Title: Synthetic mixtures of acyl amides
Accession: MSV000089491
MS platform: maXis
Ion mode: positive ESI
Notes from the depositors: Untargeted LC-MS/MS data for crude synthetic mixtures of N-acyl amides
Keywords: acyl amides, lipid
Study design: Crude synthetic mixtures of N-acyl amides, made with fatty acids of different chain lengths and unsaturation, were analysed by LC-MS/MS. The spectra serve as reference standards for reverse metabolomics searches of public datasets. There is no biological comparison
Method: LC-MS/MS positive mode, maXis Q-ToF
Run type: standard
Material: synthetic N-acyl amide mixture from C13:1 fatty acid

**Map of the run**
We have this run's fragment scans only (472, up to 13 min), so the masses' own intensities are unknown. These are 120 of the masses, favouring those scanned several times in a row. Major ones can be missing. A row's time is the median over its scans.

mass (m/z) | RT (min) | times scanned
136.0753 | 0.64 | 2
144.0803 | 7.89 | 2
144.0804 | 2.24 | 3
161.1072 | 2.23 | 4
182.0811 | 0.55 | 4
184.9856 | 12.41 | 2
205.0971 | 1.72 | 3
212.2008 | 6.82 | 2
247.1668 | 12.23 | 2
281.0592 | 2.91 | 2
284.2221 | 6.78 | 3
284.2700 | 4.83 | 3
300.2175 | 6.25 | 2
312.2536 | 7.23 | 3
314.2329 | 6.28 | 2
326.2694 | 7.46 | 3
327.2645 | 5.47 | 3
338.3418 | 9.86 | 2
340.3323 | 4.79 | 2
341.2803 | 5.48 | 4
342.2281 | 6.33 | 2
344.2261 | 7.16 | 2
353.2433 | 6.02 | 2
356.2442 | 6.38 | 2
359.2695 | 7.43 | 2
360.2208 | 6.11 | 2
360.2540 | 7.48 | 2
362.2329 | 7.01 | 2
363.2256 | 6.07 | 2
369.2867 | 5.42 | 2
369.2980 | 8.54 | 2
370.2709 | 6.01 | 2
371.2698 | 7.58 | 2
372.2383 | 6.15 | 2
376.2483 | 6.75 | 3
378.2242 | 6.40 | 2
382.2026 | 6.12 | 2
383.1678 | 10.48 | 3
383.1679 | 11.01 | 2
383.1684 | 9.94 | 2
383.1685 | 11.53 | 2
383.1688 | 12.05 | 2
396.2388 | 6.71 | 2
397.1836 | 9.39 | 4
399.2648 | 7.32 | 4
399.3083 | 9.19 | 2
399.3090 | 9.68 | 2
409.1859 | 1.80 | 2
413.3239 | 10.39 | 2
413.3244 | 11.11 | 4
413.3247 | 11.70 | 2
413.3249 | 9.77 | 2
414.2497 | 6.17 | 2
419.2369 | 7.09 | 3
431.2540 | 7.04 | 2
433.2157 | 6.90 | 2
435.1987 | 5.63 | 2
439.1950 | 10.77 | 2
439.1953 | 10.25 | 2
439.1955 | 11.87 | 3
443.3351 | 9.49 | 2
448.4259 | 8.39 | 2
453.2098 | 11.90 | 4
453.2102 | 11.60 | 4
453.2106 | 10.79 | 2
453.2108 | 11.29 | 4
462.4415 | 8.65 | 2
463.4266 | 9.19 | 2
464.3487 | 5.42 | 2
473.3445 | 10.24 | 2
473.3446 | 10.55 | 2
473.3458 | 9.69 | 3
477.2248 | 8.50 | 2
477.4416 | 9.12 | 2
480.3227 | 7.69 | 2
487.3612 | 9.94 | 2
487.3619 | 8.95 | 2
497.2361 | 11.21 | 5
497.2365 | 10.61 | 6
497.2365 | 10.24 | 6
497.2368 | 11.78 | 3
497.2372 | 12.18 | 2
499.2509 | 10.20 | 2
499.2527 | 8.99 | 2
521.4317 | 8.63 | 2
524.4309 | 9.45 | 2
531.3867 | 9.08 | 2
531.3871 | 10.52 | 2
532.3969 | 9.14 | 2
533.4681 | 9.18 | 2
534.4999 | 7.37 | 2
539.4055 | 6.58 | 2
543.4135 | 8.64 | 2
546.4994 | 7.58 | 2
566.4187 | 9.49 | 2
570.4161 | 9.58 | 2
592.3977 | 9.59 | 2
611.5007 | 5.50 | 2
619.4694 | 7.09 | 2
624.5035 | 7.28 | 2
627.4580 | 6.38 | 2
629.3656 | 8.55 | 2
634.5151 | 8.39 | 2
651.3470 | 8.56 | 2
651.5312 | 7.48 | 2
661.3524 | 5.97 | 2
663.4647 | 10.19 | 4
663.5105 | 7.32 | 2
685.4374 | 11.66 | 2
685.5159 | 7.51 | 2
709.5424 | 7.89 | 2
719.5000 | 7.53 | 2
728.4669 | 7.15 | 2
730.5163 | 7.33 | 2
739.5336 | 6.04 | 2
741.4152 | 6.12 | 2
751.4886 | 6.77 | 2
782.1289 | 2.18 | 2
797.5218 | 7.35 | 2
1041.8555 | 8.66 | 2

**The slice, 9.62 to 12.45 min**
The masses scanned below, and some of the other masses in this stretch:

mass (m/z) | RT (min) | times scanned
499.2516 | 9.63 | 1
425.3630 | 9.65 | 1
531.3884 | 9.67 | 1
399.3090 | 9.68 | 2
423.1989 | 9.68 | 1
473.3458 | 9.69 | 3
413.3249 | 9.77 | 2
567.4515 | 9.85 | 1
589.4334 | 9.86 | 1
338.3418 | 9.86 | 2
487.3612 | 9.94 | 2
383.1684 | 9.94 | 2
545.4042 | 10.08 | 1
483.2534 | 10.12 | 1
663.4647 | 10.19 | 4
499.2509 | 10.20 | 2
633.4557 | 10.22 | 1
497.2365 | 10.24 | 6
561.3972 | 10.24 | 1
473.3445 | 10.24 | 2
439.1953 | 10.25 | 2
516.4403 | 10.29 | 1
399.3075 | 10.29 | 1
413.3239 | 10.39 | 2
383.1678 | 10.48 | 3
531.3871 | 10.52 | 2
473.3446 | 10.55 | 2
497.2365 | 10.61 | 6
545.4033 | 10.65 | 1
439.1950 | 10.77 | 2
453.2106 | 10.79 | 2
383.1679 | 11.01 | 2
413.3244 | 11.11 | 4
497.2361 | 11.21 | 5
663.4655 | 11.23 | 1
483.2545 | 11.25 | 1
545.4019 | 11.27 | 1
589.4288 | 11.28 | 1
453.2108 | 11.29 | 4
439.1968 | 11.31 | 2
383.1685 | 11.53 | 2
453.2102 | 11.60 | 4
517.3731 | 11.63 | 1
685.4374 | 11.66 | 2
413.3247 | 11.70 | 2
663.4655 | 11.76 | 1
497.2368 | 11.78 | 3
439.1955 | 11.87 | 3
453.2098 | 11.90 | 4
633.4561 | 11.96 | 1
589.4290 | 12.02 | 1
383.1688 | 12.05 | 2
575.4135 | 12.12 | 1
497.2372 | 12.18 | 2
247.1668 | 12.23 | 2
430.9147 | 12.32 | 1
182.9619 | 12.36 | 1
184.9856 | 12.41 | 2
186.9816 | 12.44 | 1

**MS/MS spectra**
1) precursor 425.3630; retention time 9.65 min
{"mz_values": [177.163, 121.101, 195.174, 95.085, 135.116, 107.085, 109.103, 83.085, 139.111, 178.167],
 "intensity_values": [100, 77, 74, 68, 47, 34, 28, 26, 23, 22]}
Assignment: Ion formula C26H49O4+; adduct and structure open. (p = 0.98).
Annotated peaks:
- 83.085 C6H11+
- 95.085 C7H11+
- 107.085 C8H11+
- 121.101 C9H13+
- 135.116 C10H15+
- 139.111 C9H15O+
- 177.163 C13H21+
- 195.174 C13H23O+

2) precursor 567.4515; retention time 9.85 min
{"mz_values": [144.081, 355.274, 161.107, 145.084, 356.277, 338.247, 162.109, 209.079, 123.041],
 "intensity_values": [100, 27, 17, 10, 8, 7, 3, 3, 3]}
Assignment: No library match. No confident formula. Fragments with one fitting formula: 161.107 C10H13N2+, 144.081 C10H10N+.

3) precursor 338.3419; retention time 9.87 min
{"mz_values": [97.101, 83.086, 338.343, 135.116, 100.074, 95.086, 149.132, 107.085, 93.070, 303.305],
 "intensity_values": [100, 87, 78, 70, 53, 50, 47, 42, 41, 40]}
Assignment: Likely formula C22H43NO ([M+H]+, ion C22H44NO+). (p = 0.96). Class: Fatty Acyls.
Annotated peaks:
- 83.086 C6H11+
- 93.070 C7H9+
- 95.086 C7H11+
- 97.101 C7H13+
- 107.085 C8H11+
- 135.116 C10H15+
- 149.132 C11H17+
- 338.343 precursor

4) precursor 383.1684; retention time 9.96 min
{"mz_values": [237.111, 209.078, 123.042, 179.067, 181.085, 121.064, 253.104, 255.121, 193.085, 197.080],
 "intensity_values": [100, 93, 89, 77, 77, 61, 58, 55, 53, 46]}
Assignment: Likely formula C17H28O8 ([M+Na]+, ion C17H28NaO8+). (p = 0.84).
Annotated peaks:
- 121.064 C8H9O+
- 123.042 C5H8NaO2+
- 179.067 C8H12NaO3+
- 181.085 C10H13O3+
- 193.085 C11H13O3+
- 197.080 C10H13O4+ loss of C7H15NaO4
- 209.078 C9H14NaO4+ loss of C8H14O4
- 237.111 C13H17O4+
- 253.104 C11H18NaO5+ loss of C6H10O3

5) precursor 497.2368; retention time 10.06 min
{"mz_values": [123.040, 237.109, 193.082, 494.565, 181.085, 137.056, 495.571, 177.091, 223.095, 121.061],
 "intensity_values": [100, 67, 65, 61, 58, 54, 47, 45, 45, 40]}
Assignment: Likely formula C23H38O10 ([M+Na]+, ion C23H38NaO10+). This scan alone may not settle the call. (p = 0.82).
Annotated peaks:
- 121.061 C6H10NaO+
- 177.091 C11H13O2+
- 181.085 C10H13O3+
- 223.095 C12H15O4+
- 237.109 C11H18NaO4+

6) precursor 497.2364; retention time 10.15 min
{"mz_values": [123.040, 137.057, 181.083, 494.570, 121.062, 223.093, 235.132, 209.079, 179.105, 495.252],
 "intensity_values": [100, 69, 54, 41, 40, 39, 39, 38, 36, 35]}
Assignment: Likely formula C23H38O10 ([M+Na]+, ion C23H38NaO10+). This scan alone may not settle the call. (p = 0.85).
Annotated peaks:
- 121.062 C6H10NaO+
- 137.057 C6H10NaO2+
- 181.083 C8H14NaO3+
- 223.093 C10H16NaO4+
- 235.132 C14H19O3+

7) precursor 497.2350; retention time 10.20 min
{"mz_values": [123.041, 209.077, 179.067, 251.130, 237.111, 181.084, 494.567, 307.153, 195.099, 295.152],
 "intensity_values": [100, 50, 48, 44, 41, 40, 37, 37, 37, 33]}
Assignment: Tentative composition C23H38NaO10+. (p = 0.67).
Annotated peaks:
- 123.041 C5H8NaO2+
- 179.067 C8H12NaO3+
- 195.099 C9H16NaO3+
- 209.077 C9H14NaO4+
- 237.111 C13H17O4+
- 295.152 C14H24NaO5+
- 307.153 C17H23O5+

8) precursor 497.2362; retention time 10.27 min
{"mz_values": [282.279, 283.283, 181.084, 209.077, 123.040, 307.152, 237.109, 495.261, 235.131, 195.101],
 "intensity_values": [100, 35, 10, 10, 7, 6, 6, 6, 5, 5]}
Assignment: Ion formula C23H38NaO10+; adduct and structure open. This scan alone may not settle the call. Much of the strong signal is not assigned to this ion.

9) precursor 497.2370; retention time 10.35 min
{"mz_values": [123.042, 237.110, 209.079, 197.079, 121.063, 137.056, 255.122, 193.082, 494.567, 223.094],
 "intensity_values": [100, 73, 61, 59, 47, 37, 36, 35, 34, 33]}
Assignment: Tentative composition C23H38NaO10+. (p = 0.65).
Annotated peaks:
- 121.063 C6H10NaO+
- 123.042 C5H8NaO2+
- 137.056 C6H10NaO2+
- 193.082 C9H14NaO3+
- 209.079 C11H13O4+
- 223.094 C10H16NaO4+
- 237.110 C11H18NaO4+
- 255.122 C13H19O5+

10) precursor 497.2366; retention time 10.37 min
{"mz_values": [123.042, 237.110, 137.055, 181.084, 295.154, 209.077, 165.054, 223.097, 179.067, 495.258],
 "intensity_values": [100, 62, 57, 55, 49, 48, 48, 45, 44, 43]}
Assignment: Likely formula C23H38O10 ([M+Na]+, ion C23H38NaO10+). This scan alone may not settle the call. (p = 0.71).
Annotated peaks:
- 123.042 C5H8NaO2+
- 165.054 C9H9O3+
- 179.067 C8H12NaO3+
- 181.084 C8H14NaO3+
- 209.077 C9H14NaO4+
- 223.097 C12H15O4+
- 237.110 C11H18NaO4+
- 295.154 C16H23O5+

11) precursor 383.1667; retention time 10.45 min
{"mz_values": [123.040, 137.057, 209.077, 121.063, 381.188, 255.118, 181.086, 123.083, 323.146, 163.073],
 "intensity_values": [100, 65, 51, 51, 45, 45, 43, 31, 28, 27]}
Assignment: Likely formula C17H28O8 ([M+Na]+, ion C17H28NaO8+). (p = 0.86).
Annotated peaks:
- 121.063 C6H10NaO+
- 123.040 C5H8NaO2+
- 137.057 C6H10NaO2+
- 163.073 C8H12NaO2+
- 181.086 C10H13O3+
- 209.077 C9H14NaO4+ loss of C8H14O4
- 323.146 C15H24NaO6+ loss of C2H4O2

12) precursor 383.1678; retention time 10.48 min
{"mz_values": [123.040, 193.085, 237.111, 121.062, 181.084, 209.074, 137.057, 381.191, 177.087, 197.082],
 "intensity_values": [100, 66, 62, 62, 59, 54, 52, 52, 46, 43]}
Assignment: Likely formula C17H28O8 ([M+Na]+, ion C17H28NaO8+). (p = 0.86).
Annotated peaks:
- 121.062 C6H10NaO+
- 137.057 C6H10NaO2+
- 177.087 C9H14NaO2+
- 181.084 C10H13O3+
- 193.085 C11H13O3+
- 237.111 C13H17O4+

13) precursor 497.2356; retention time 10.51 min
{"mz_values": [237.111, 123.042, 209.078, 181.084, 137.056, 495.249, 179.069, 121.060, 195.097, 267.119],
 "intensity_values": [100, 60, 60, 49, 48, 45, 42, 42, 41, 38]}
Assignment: Tentative composition C23H38NaO10+. (p = 0.67).
Annotated peaks:
- 123.042 C5H8NaO2+
- 137.056 C6H10NaO2+
- 179.069 C10H11O3+
- 181.084 C8H14NaO3+
- 209.078 C9H14NaO4+
- 237.111 C13H17O4+
- 267.119 C12H20NaO5+

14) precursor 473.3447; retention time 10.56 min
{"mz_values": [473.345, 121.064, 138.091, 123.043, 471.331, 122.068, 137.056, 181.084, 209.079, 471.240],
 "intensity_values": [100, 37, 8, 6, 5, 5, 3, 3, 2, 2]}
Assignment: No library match. No confident formula. Fragments with one fitting formula: 138.091 C8H12NO+, 121.064 C8H9O+.

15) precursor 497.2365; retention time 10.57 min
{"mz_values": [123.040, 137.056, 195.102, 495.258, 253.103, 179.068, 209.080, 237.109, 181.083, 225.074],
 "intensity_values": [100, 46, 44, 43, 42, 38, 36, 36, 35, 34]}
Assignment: Likely formula C23H38O10 ([M+Na]+, ion C23H38NaO10+). This scan alone may not settle the call. (p = 0.84).
Annotated peaks:
- 179.068 C8H12NaO3+
- 181.083 C8H14NaO3+
- 209.080 C11H13O4+
- 225.074 C11H13O5+
- 237.109 C11H18NaO4+
- 253.103 C11H18NaO5+

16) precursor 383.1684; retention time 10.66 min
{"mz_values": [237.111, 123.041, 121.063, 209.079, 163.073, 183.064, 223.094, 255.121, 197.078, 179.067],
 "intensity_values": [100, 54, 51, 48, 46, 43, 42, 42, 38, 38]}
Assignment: Likely formula C17H28O8 ([M+Na]+, ion C17H28NaO8+). (p = 0.85).
Annotated peaks:
- 121.063 C6H10NaO+
- 123.041 C5H8NaO2+
- 163.073 C8H12NaO2+
- 179.067 C8H12NaO3+
- 183.064 C9H11O4+
- 197.078 C8H14NaO4+ loss of C9H14O4
- 223.094 C10H16NaO4+ loss of C7H12O4
- 237.111 C13H17O4+
- 255.121 C13H19O5+ loss of C4H9NaO3

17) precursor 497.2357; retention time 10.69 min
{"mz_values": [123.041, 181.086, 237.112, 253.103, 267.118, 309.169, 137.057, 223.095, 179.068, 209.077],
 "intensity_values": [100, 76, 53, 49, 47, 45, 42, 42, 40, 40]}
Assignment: Likely formula C23H38O10 ([M+Na]+, ion C23H38NaO10+). This scan alone may not settle the call. (p = 0.77).
Annotated peaks:
- 123.041 C5H8NaO2+
- 137.057 C6H10NaO2+
- 179.068 C8H12NaO3+
- 181.086 C10H13O3+
- 209.077 C9H14NaO4+
- 223.095 C12H15O4+
- 237.112 C13H17O4+
- 253.103 C11H18NaO5+
- 309.169 C17H25O5+ loss of C6H13NaO5

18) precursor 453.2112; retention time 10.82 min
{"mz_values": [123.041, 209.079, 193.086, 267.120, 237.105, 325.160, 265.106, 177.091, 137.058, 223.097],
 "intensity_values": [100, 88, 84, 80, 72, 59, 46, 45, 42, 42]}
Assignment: Tentative composition C21H34NaO9+. This scan alone may not settle the call. (p = 0.82).
Annotated peaks:
- 123.041 C5H8NaO2+
- 137.058 C8H9O2+
- 177.091 C11H13O2+
- 193.086 C11H13O3+
- 265.106 C14H17O5+
- 267.120 C12H20NaO5+ loss of C9H14O4
- 325.160 C15H26NaO6+ loss of C6H8O3

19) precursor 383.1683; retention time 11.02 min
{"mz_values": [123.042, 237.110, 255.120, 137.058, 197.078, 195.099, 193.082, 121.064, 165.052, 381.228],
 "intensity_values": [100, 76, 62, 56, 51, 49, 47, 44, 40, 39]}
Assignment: Likely formula C17H28O8 ([M+Na]+, ion C17H28NaO8+). This scan alone may not settle the call. (p = 0.83).
Annotated peaks:
- 121.064 C8H9O+
- 123.042 C5H8NaO2+
- 165.052 C7H10NaO3+
- 193.082 C9H14NaO3+ loss of C8H14O5
- 195.099 C9H16NaO3+ loss of C8H12O5
- 197.078 C8H14NaO4+ loss of C9H14O4
- 237.110 C11H18NaO4+ loss of C6H10O4
- 255.120 C11H20NaO5+ loss of C6H8O3

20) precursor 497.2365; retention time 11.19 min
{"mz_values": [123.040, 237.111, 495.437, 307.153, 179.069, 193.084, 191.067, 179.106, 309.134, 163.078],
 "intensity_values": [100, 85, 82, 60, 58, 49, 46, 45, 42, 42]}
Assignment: Tentative composition C23H38NaO10+. This scan alone may not settle the call. (p = 0.73).
Annotated peaks:
- 123.040 C5H8NaO2+
- 179.069 C10H11O3+
- 179.106 C11H15O2+
- 191.067 C9H12NaO3+
- 193.084 C11H13O3+
- 237.111 C13H17O4+
- 307.153 C17H23O5+
- 309.134 C16H21O6+

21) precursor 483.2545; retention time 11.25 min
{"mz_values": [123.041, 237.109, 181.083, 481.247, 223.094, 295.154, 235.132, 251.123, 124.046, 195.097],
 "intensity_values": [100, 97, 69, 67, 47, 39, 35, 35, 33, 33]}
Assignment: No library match. No confident formula.

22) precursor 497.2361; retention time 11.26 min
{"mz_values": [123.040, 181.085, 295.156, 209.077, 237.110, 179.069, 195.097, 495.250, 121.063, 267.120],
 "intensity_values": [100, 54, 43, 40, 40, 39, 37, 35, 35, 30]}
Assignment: Likely formula C23H38O10 ([M+Na]+, ion C23H38NaO10+). This scan alone may not settle the call. (p = 0.87).
Annotated peaks:
- 121.063 C6H10NaO+
- 123.040 C5H8NaO2+
- 181.085 C10H13O3+
- 209.077 C9H14NaO4+
- 267.120 C12H20NaO5+

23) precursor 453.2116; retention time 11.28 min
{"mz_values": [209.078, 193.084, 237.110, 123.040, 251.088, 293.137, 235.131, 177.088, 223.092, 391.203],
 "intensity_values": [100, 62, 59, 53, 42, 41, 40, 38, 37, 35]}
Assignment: Tentative composition C21H34NaO9+. This scan alone may not settle the call. (p = 0.78).
Annotated peaks:
- 123.040 C5H8NaO2+
- 177.088 C9H14NaO2+
- 209.078 C9H14NaO4+
- 235.131 C14H19O3+
- 237.110 C11H18NaO4+
- 251.088 C11H16NaO5+
- 293.137 C16H21O5+

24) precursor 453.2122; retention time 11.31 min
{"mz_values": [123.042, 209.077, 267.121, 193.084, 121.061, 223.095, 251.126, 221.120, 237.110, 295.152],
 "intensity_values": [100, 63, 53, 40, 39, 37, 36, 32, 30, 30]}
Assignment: Likely formula C21H34O9 ([M+Na]+, ion C21H34NaO9+). (p = 0.73).
Annotated peaks:
- 123.042 C5H8NaO2+
- 209.077 C9H14NaO4+
- 223.095 C12H15O4+
- 237.110 C11H18NaO4+
- 251.126 C14H19O4+
- 267.121 C14H19O5+ loss of C7H15NaO4
- 295.152 C16H23O5+ loss of C5H11NaO4

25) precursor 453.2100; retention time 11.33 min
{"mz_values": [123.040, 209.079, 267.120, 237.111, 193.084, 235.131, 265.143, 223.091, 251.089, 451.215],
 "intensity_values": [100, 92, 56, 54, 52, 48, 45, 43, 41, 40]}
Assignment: Likely formula C21H34O9 ([M+Na]+, ion C21H34NaO9+). (p = 0.71).
Annotated peaks:
- 193.084 C9H14NaO3+
- 209.079 C9H14NaO4+
- 237.111 C13H17O4+
- 251.089 C11H16NaO5+
- 265.143 C15H21O4+ loss of C6H13NaO5
- 267.120 C12H20NaO5+ loss of C9H14O4

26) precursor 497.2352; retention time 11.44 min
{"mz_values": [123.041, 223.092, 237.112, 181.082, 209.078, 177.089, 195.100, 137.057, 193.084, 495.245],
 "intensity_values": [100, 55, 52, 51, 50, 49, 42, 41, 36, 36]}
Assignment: Likely formula C23H38O10 ([M+Na]+, ion C23H38NaO10+). This scan alone may not settle the call. (p = 0.81).
Annotated peaks:
- 123.041 C5H8NaO2+
- 137.057 C6H10NaO2+
- 177.089 C9H14NaO2+
- 181.082 C8H14NaO3+
- 195.100 C11H15O3+
- 209.078 C9H14NaO4+
- 237.112 C13H17O4+

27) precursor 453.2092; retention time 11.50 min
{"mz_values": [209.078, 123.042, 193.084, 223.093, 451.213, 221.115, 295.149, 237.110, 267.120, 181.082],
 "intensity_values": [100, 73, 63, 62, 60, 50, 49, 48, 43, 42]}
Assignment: Tentative composition C21H34NaO9+. (p = 0.66).
Annotated peaks:
- 123.042 C5H8NaO2+
- 181.082 C8H14NaO3+
- 209.078 C9H14NaO4+
- 221.115 C11H18NaO3+
- 223.093 C10H16NaO4+
- 237.110 C11H18NaO4+
- 267.120 C12H20NaO5+ loss of C9H14O4

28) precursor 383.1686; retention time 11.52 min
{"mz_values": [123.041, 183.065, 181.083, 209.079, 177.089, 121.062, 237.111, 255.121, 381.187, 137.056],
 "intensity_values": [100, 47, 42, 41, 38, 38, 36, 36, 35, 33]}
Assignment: Tentative composition C17H28NaO8+. (p = 0.69).
Annotated peaks:
- 121.062 C6H10NaO+
- 123.041 C5H8NaO2+
- 137.056 C6H10NaO2+
- 177.089 C9H14NaO2+
- 181.083 C8H14NaO3+
- 183.065 C9H11O4+
- 209.079 C9H14NaO4+ loss of C8H14O4
- 237.111 C13H17O4+
- 255.121 C13H19O5+ loss of C4H9NaO3

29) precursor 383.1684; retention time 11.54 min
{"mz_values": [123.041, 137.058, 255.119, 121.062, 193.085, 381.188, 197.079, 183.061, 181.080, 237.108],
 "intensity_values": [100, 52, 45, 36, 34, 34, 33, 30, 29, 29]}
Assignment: Likely formula C17H28O8 ([M+Na]+, ion C17H28NaO8+). (p = 0.85).
Annotated peaks:
- 121.062 C6H10NaO+
- 123.041 C5H8NaO2+
- 193.085 C11H13O3+
- 197.079 C10H13O4+ loss of C7H15NaO4
- 237.108 C11H18NaO4+ loss of C6H10O4
- 255.119 C11H20NaO5+ loss of C6H8O3

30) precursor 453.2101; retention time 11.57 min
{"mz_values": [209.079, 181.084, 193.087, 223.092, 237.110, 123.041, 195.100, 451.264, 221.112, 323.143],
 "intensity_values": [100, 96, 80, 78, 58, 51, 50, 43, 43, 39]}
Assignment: Tentative composition C21H34NaO9+. This scan alone may not settle the call.

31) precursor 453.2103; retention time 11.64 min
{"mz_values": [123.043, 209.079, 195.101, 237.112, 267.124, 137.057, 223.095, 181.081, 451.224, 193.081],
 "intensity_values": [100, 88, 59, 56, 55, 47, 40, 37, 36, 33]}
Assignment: Tentative composition C21H34NaO9+. This scan alone may not settle the call. (p = 0.69).
Annotated peaks:
- 123.043 C7H7O2+
- 137.057 C6H10NaO2+
- 195.101 C11H15O3+
- 223.095 C12H15O4+
- 237.112 C13H17O4+

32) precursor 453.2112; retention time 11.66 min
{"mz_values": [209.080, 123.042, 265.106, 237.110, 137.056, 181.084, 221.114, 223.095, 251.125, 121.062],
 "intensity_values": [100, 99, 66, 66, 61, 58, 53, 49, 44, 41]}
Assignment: Tentative composition C21H34NaO9+. This scan alone may not settle the call. (p = 0.64).
Annotated peaks:
- 121.062 C6H10NaO+
- 123.042 C5H8NaO2+
- 137.056 C6H10NaO2+
- 181.084 C8H14NaO3+
- 209.080 C11H13O4+
- 221.114 C11H18NaO3+
- 223.095 C12H15O4+
- 237.110 C11H18NaO4+
- 251.125 C12H20NaO4+
- 265.106 C14H17O5+

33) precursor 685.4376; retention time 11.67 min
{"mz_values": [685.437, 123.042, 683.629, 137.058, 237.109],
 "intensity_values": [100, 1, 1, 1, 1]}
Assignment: Ion formula C42H63NaO4P+; adduct and structure open. Another ion of the same compound would help confirm this.

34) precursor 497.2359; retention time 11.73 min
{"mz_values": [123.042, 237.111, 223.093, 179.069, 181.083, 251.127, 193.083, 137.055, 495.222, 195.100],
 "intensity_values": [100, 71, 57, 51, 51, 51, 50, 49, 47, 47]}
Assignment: Likely formula C23H38O10 ([M+Na]+, ion C23H38NaO10+). This scan alone may not settle the call. (p = 0.86).
Annotated peaks:
- 123.042 C5H8NaO2+
- 179.069 C10H11O3+
- 181.083 C8H14NaO3+
- 193.083 C9H14NaO3+
- 195.100 C9H16NaO3+
- 223.093 C10H16NaO4+
- 237.111 C13H17O4+
- 251.127 C14H19O4+

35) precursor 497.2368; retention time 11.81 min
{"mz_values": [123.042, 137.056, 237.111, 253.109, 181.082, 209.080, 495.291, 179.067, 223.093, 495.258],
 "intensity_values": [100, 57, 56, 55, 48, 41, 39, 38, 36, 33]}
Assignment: Likely formula C23H38O10 ([M+Na]+, ion C23H38NaO10+). This scan alone may not settle the call. (p = 0.84).
Annotated peaks:
- 123.042 C5H8NaO2+
- 137.056 C6H10NaO2+
- 179.067 C8H12NaO3+
- 181.082 C8H14NaO3+
- 209.080 C11H13O4+
- 223.093 C10H16NaO4+
- 237.111 C13H17O4+

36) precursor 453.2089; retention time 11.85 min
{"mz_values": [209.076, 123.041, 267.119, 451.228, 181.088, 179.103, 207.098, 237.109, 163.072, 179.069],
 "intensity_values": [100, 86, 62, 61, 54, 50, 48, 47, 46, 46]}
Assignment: Tentative composition C21H34NaO9+. This scan alone may not settle the call. (p = 0.75).
Annotated peaks:
- 123.041 C5H8NaO2+
- 163.072 C8H12NaO2+
- 179.103 C9H16NaO2+
- 207.098 C10H16NaO3+
- 237.109 C11H18NaO4+
- 267.119 C12H20NaO5+ loss of C9H14O4

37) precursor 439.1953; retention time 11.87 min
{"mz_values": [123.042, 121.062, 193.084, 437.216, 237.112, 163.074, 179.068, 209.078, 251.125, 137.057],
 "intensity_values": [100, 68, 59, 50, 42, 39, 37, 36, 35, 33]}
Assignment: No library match. No confident formula.

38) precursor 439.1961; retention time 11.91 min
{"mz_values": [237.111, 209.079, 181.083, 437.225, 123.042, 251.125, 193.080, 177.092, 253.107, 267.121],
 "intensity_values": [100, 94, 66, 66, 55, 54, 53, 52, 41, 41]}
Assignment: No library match. No confident formula.

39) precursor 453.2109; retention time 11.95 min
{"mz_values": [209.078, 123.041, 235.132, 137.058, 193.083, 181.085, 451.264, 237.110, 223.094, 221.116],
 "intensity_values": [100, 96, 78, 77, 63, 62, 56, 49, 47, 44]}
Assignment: Tentative composition C21H34NaO9+. This scan alone may not settle the call. (p = 0.73).
Annotated peaks:
- 123.041 C5H8NaO2+
- 137.058 C8H9O2+
- 181.085 C10H13O3+
- 193.083 C9H14NaO3+
- 209.078 C9H14NaO4+
- 221.116 C13H17O3+
- 223.094 C10H16NaO4+
- 235.132 C14H19O3+
- 237.110 C11H18NaO4+

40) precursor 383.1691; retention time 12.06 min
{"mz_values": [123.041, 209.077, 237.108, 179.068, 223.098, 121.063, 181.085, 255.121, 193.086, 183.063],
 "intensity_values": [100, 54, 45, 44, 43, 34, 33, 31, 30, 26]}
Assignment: Likely formula C17H28O8 ([M+Na]+, ion C17H28NaO8+). (p = 0.86).
Annotated peaks:
- 121.063 C6H10NaO+
- 123.041 C5H8NaO2+
- 181.085 C10H13O3+
- 183.063 C7H12NaO4+
- 193.086 C11H13O3+
- 209.077 C9H14NaO4+ loss of C8H14O4
- 255.121 C11H20NaO5+ loss of C6H8O3

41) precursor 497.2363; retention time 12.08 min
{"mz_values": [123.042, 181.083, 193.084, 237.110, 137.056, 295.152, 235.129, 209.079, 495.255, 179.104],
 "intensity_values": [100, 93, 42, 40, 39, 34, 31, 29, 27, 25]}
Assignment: Likely formula C23H38O10 ([M+Na]+, ion C23H38NaO10+). This scan alone may not settle the call. (p = 0.87).
Annotated peaks:
- 123.042 C5H8NaO2+
- 137.056 C6H10NaO2+
- 179.104 C9H16NaO2+
- 181.083 C8H14NaO3+
- 209.079 C11H13O4+
- 235.129 C12H20NaO3+
- 237.110 C11H18NaO4+

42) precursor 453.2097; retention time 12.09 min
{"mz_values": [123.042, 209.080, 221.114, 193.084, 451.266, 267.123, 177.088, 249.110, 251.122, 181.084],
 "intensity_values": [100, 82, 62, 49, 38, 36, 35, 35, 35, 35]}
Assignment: Likely formula C21H34O9 ([M+Na]+, ion C21H34NaO9+). (p = 0.72).
Annotated peaks:
- 123.042 C5H8NaO2+
- 177.088 C9H14NaO2+
- 181.084 C8H14NaO3+
- 209.080 C11H13O4+
- 221.114 C11H18NaO3+
- 249.110 C12H18NaO4+
- 267.123 C14H19O5+ loss of C7H15NaO4

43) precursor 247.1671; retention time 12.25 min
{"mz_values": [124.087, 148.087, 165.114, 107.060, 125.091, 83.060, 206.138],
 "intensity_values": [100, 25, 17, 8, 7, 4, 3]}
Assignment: Tentative composition C12H19N6+. (p = 0.74).
Annotated peaks:
- 107.060 C6H7N2+ loss of C6H12N4
- 124.087 C6H10N3+ loss of C6H9N3
- 148.087 C8H10N3+ loss of C4H9N3

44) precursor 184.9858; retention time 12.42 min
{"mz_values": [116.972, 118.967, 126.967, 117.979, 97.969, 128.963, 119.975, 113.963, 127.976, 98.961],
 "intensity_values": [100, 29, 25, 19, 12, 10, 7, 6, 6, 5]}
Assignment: Likely inorganic or metal-containing ion. (p = 0.80)

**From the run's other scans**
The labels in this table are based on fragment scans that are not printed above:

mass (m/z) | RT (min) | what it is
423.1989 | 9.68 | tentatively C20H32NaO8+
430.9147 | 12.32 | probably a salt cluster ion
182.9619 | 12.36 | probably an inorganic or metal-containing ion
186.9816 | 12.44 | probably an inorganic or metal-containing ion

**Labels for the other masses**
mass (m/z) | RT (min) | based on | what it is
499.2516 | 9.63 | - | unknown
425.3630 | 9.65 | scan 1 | C26H49O4+
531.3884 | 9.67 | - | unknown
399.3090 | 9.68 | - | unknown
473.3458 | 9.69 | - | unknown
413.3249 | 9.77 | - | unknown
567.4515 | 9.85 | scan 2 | unknown
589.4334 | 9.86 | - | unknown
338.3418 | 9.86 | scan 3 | probably C22H43NO [M+H]+
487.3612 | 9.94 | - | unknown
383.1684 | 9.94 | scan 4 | probably C17H28O8 [M+Na]+
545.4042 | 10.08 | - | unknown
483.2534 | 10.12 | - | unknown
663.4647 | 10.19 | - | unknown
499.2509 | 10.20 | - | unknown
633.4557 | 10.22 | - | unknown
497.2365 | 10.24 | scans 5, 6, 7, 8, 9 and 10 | probably C23H38O10 [M+Na]+
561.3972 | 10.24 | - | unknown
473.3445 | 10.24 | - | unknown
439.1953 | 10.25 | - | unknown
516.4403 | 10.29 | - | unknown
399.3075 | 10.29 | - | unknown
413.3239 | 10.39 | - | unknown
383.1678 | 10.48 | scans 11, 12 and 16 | probably C17H28O8 [M+Na]+
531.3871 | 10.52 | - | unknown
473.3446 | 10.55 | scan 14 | unknown
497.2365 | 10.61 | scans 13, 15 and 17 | probably C23H38O10 [M+Na]+
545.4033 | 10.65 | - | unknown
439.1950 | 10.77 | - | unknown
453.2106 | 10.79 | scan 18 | tentatively C21H34NaO9+
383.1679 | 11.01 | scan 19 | probably C17H28O8 [M+Na]+
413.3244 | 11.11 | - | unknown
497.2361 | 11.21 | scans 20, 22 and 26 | probably C23H38O10 [M+Na]+
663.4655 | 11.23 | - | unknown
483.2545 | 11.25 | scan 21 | unknown
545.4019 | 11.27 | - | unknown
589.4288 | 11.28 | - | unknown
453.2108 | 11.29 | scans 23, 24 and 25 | probably C21H34O9 [M+Na]+
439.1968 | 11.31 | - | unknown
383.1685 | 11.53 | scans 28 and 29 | probably C17H28O8 [M+Na]+
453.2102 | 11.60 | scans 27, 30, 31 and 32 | tentatively C21H34NaO9+
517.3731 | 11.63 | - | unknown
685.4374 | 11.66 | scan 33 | probably C42H63NaO4P+
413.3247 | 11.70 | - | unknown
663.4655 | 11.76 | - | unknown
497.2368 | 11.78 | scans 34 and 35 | probably C23H38O10 [M+Na]+
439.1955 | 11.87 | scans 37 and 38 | unknown
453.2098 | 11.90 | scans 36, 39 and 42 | probably C21H34O9 [M+Na]+
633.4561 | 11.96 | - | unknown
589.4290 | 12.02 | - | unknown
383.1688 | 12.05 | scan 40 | probably C17H28O8 [M+Na]+
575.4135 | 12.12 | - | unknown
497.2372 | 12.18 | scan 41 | probably C23H38O10 [M+Na]+
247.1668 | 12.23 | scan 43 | tentatively C12H19N6+
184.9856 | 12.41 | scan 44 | probably an inorganic or metal-containing ion